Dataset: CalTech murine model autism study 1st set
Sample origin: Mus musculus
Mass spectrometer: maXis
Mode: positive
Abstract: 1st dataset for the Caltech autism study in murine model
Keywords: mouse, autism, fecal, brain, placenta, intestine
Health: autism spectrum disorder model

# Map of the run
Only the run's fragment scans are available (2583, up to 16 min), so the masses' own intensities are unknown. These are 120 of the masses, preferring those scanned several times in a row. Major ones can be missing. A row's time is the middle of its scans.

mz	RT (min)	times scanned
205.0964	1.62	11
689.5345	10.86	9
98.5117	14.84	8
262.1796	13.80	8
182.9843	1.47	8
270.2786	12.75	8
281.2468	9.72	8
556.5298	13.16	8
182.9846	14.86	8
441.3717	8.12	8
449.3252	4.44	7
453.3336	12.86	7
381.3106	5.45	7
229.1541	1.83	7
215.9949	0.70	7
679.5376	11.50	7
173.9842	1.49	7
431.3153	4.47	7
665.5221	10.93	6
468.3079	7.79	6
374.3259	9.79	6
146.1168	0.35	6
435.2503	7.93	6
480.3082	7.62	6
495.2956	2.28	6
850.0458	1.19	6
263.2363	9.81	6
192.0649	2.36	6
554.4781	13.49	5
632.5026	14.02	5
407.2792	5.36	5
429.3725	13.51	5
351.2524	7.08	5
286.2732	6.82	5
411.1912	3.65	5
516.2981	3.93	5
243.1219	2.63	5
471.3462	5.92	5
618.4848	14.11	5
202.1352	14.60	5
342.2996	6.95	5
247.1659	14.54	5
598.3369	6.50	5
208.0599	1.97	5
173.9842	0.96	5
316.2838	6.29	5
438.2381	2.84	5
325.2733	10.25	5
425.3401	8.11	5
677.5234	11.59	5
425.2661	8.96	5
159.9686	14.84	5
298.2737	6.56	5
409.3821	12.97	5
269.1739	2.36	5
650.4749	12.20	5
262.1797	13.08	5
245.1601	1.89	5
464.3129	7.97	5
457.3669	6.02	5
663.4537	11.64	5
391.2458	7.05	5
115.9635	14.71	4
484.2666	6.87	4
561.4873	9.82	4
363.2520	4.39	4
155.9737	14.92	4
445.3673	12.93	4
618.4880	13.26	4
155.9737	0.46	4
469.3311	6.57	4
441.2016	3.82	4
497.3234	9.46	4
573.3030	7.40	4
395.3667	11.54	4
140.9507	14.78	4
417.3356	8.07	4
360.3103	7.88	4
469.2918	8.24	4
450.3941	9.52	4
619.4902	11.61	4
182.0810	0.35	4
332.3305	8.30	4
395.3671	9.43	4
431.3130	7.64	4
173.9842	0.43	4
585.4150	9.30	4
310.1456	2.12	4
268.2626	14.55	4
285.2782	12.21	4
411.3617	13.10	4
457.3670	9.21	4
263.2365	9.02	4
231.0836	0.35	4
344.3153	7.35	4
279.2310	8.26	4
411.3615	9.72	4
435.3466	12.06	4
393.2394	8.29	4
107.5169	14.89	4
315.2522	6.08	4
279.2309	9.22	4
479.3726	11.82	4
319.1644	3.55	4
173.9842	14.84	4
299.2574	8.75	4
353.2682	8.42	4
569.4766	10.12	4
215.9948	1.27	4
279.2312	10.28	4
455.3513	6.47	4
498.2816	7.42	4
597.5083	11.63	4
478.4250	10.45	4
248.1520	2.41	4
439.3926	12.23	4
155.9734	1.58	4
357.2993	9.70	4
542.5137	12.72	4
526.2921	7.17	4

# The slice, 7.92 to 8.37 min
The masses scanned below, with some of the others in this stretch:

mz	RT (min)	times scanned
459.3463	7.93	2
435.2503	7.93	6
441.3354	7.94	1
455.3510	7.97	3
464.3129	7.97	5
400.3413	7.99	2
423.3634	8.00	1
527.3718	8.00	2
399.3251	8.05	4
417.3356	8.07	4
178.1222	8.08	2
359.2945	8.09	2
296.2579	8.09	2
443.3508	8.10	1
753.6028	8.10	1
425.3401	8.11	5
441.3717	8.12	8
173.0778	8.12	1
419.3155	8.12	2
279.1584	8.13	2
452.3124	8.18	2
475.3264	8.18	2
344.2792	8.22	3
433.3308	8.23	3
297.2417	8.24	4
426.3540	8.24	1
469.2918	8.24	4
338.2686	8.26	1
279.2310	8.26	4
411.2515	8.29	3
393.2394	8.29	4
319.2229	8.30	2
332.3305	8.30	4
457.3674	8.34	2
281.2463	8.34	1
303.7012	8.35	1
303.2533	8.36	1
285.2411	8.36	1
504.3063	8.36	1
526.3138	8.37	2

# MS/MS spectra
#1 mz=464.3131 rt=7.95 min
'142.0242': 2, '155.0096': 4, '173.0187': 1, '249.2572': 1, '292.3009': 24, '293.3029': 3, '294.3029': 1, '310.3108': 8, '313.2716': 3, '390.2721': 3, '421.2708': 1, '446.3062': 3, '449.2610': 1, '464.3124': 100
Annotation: Ion formula C23H47NO6P+; adduct and structure open. A better scan would help confirm this.

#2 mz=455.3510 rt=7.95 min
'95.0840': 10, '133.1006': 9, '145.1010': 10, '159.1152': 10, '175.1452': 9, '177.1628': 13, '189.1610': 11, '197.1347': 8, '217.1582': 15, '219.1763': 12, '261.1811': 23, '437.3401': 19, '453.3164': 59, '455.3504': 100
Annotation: Ion formula C30H47O3+; adduct and structure open. A better scan would help confirm this.

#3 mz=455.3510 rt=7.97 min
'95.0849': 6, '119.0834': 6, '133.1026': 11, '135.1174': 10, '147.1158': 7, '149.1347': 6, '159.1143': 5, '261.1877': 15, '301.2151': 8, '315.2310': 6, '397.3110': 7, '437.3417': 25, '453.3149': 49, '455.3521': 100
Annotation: Ion formula C30H47O3+; adduct and structure open. A better scan would help confirm this.

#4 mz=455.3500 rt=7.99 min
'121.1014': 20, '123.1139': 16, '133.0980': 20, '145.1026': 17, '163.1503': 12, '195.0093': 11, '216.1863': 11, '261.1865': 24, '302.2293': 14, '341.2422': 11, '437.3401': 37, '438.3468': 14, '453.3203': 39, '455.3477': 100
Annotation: Ion formula C30H47O3+; adduct and structure open. A better scan would help confirm this.

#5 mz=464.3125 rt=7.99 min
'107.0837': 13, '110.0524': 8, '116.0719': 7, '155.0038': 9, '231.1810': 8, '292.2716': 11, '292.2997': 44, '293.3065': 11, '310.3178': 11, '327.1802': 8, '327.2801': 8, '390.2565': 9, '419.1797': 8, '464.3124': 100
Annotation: Ion formula C23H47NO6P+; adduct and structure open. A better scan would help confirm this.

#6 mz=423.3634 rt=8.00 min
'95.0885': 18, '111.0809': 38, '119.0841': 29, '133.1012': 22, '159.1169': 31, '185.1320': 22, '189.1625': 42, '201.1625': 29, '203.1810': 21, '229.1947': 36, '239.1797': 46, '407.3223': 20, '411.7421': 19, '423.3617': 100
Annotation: Unassigned.

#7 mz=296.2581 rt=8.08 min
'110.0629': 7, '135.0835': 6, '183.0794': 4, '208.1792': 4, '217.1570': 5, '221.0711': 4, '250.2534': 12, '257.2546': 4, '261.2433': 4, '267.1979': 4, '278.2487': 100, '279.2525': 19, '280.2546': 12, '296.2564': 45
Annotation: Ion formula C18H34NO2+; adduct and structure open. A better scan would help confirm this.

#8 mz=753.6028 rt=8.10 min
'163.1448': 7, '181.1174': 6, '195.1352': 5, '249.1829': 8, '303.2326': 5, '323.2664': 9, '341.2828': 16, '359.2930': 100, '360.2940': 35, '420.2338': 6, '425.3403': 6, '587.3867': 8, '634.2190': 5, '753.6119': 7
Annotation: Best ion formula, uncertain: C48H81O6+. Estimated probability 0.83.
Fragment ions:
  249.1829 = C16H25O2+
  341.2828 = C24H37O+
  359.2930 = C24H39O2+
  425.3403 = C29H45O2+

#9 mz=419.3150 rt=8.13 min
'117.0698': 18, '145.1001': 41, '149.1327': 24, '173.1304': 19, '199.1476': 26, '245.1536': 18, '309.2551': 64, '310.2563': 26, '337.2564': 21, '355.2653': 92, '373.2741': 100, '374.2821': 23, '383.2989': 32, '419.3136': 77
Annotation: Ion formula C26H43O4+; adduct and structure open.

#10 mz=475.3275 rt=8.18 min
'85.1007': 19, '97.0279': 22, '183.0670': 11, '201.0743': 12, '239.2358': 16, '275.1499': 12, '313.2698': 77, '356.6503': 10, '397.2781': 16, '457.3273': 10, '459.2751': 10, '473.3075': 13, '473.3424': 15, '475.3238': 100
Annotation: By mass alone: 97.0279 C5H5O2+, 85.1007 C6H13+.

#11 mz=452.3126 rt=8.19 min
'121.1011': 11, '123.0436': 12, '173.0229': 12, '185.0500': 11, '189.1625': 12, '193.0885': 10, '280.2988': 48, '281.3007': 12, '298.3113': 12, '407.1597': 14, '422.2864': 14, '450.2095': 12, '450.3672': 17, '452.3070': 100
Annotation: By mass alone: 123.0436 C7H7O2+, 121.1011 C9H13+.

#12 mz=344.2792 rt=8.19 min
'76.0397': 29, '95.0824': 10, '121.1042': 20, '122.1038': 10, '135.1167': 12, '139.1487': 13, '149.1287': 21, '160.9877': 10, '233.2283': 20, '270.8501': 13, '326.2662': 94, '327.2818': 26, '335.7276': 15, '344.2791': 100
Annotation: Ion formula C19H38NO4+; adduct and structure open.

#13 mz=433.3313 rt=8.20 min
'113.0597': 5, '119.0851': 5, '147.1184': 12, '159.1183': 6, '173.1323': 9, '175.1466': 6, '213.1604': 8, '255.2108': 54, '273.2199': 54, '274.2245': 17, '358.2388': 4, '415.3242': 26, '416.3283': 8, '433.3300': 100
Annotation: C27H45O4+; most likely C27H44O4 as [M+H]+. No structure assigned.

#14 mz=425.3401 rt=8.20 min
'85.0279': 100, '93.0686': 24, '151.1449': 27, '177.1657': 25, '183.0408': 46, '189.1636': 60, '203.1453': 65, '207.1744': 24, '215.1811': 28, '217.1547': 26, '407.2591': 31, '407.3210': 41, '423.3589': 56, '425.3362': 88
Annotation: By mass alone: 85.0279 C4H5O2+.

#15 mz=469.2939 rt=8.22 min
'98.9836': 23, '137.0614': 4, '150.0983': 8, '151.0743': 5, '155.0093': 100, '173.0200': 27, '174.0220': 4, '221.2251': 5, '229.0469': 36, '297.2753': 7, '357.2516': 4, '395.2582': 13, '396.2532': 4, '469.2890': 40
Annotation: Likely the lipid LPG O-16:1 (C22H45O8P, [M+H]+). Estimated probability 0.90.
Fragment ions:
  98.9836 = H4O4P+
  151.0743 = C9H11O2+
  155.0093 = C3H8O5P+
  173.0200 = C3H10O6P+
  221.2251 = C16H29+
  229.0469 = C6H14O7P+
  469.2890 = precursor

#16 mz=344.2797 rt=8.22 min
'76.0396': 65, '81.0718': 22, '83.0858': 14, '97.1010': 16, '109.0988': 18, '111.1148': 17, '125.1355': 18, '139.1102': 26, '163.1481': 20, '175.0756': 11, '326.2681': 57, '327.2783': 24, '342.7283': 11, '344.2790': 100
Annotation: Ion formula C19H38NO4+; adduct and structure open.

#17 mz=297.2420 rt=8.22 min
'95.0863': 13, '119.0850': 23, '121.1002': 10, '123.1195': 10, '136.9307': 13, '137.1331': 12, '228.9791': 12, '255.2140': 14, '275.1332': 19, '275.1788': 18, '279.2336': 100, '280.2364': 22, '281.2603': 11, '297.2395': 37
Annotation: Ion formula C18H33O3+; adduct and structure open.

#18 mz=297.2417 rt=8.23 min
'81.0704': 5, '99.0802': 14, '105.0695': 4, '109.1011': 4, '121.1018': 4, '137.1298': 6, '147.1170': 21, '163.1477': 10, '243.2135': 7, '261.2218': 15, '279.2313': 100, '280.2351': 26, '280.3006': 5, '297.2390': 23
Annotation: Ion formula C18H33O3+; adduct and structure open. A better scan would help confirm this. Estimated probability 0.97.
Fragment ions:
  81.0704 = C6H9+
  99.0802 = C6H11O+
  109.1011 = C8H13+
  147.1170 = C11H15+
  163.1477 = C12H19+
  279.2313 = C18H31O2+ loss of H2O
  297.2390 = precursor

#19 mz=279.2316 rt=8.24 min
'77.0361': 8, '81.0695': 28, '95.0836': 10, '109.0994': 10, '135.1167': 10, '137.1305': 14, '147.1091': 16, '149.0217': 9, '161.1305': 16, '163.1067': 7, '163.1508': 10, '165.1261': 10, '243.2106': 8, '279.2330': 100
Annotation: Mass differences fit 2 H2O to 243.2106. By mass alone: 135.1167 C10H15+, 81.0695 C6H9+.

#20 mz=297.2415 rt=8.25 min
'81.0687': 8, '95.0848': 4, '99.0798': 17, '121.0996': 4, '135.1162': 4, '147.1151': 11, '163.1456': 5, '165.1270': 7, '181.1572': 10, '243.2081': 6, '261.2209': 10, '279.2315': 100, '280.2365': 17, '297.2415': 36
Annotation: C18H33O3+; most likely C18H32O3 as [M+H]+. No structure assigned. Estimated probability 0.93. Likely class: Fatty Acyls.
Fragment ions:
  81.0687 = C6H9+
  99.0798 = C6H11O+
  135.1162 = C10H15+
  165.1270 = C11H17O+
  181.1572 = C12H21O+
  261.2209 = C18H29O+ loss of 2 H2O
  279.2315 = C18H31O2+ loss of H2O
  297.2415 = precursor

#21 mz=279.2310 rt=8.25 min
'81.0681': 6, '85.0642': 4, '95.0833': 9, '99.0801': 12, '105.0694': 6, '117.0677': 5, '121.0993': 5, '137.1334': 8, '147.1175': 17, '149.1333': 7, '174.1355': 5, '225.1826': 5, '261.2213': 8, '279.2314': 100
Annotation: By mass alone: 105.0694 C8H9+, 99.0801 C6H11O+, 85.0642 C5H9O+.

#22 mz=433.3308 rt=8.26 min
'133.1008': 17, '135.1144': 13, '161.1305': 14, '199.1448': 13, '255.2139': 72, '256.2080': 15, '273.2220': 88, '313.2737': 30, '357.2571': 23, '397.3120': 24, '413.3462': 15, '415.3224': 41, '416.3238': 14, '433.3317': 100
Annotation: Best ion formula, uncertain: C27H45O4+.

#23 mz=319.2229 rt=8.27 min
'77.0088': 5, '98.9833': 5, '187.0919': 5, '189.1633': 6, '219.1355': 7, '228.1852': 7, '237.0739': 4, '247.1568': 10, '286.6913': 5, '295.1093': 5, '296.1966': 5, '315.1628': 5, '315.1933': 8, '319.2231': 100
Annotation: Comes out with scan 20, and together they fit one molecule, C18H32O3, as [M+H]+ there and [M+Na]+ here. So this ion is probably C18H32NaO3+.

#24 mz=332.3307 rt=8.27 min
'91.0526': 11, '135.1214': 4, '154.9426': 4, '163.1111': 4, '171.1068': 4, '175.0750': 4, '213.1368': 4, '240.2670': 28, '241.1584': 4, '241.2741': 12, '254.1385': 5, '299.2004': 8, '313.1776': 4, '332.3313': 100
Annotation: [M]+ of C23H42N; a weak lead is Benzyl-dimethyl-tetradecylammonium, CCCCCCCCCCCCCC[N+](C)(C)Cc1ccccc1 or something close to it.

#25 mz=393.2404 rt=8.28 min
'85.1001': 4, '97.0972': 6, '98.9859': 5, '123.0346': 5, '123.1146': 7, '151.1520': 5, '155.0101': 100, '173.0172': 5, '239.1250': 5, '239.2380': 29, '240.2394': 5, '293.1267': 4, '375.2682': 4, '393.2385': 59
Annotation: Best ion formula, uncertain: C19H38O6P+. A better scan would help confirm this. Estimated probability 0.84.
Fragment ions:
  85.1001 = C6H13+
  155.0101 = C3H8O5P+
  393.2385 = precursor

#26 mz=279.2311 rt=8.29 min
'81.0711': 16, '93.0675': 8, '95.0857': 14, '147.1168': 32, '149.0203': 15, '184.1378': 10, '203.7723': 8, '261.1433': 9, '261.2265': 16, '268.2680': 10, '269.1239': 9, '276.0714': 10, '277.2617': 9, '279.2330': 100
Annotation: By mass alone: 95.0857 C7H11+.

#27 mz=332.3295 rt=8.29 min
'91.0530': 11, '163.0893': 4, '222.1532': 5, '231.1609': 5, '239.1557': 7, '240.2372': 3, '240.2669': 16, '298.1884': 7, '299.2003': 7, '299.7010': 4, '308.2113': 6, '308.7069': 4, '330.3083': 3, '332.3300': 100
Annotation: Best ion formula, uncertain: C23H42N+. A better scan would help confirm this.

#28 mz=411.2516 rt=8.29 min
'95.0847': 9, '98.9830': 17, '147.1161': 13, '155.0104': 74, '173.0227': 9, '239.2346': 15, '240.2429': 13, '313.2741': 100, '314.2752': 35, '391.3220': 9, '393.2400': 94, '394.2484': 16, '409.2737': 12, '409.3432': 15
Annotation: Ion formula C19H40O7P+; adduct and structure open. A better scan would help confirm this.

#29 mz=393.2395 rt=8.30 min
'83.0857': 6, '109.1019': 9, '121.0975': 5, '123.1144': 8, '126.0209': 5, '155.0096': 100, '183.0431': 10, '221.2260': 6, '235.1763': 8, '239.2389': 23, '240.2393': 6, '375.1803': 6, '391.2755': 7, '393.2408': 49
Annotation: Best ion formula, uncertain: C19H38O6P+. Estimated probability 0.59.
Structure candidates for C19H37O6P [M+H]+, most likely first:
  CPA(16:0/0:0), CCCCCCCCCCCCCCCC(=O)OCC1COP(=O)(O)O1 0.38
  not listed 0.62
Fragment ions:
  83.0857 = C6H11+
  155.0096 = C3H8O5P+
  221.2260 = C16H29+
  393.2408 = precursor

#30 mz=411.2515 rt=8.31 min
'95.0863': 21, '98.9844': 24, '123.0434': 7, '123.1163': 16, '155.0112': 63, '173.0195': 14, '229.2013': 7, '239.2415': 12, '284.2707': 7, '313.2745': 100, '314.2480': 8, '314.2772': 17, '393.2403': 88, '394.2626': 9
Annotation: Best ion formula, uncertain: C19H40O7P+. A better scan would help confirm this.

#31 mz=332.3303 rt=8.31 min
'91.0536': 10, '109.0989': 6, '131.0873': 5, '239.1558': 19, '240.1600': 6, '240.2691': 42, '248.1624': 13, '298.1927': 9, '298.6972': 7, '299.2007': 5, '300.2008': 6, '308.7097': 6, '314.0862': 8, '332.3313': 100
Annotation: Best ion formula, uncertain: C23H42N+.

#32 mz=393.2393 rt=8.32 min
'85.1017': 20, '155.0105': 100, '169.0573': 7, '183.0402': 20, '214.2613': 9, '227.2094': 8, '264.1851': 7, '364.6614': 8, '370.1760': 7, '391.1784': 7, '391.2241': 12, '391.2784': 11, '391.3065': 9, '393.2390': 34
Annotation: Best ion formula, uncertain: C19H38O6P+. Estimated probability 0.68.
Fragment ions:
  85.1017 = C6H13+
  155.0105 = C3H8O5P+
  183.0402 = C5H12O5P+
  393.2390 = precursor

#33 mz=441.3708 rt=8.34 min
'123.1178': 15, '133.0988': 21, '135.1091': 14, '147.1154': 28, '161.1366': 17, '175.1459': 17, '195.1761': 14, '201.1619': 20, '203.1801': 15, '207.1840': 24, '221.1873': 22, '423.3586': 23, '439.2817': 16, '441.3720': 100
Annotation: Best ion formula, uncertain: C30H49O2+.

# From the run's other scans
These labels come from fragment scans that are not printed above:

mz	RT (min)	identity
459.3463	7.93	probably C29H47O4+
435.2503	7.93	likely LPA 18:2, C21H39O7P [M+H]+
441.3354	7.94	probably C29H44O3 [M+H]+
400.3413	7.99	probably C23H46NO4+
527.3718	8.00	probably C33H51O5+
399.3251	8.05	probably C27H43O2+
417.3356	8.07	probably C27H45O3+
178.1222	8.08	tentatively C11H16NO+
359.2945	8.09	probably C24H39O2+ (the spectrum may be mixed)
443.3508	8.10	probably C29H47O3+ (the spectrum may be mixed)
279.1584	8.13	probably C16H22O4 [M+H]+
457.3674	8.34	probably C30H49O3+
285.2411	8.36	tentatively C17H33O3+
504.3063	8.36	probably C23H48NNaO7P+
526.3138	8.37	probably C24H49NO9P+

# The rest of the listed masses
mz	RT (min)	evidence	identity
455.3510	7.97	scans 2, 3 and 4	probably C30H47O3+
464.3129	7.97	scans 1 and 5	probably C23H47NO6P+
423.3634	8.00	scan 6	no label
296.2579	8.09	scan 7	probably C18H34NO2+
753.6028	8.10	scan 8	tentatively C48H81O6+
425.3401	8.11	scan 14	no label
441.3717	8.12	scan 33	tentatively C30H49O2+
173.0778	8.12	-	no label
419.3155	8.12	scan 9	probably C26H43O4+
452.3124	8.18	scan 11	no label
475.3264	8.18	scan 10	no label
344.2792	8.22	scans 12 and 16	probably C19H38NO4+
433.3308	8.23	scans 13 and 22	probably C27H44O4 [M+H]+
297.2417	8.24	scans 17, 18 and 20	probably C18H32O3 [M+H]+
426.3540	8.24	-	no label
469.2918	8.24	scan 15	likely LPG O-16:1, C22H45O8P [M+H]+
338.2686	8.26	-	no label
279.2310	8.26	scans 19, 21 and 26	no label
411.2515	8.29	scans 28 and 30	probably C19H40O7P+
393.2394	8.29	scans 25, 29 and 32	tentatively C19H38O6P+
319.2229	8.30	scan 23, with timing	probably [M+Na]+ of the molecule that gives 297.2417 (C18H32O3)
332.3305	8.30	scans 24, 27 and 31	tentatively Benzyl-dimethyl-tetradecylammonium or an isomer, C23H42N [M]+, usually a lab contaminant
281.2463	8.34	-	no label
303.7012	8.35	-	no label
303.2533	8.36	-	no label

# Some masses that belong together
- At 8.24 min, 2 masses probably come from one molecule, C18H32O3: 297.2417 [M+H]+ and 319.2229 [M+Na]+.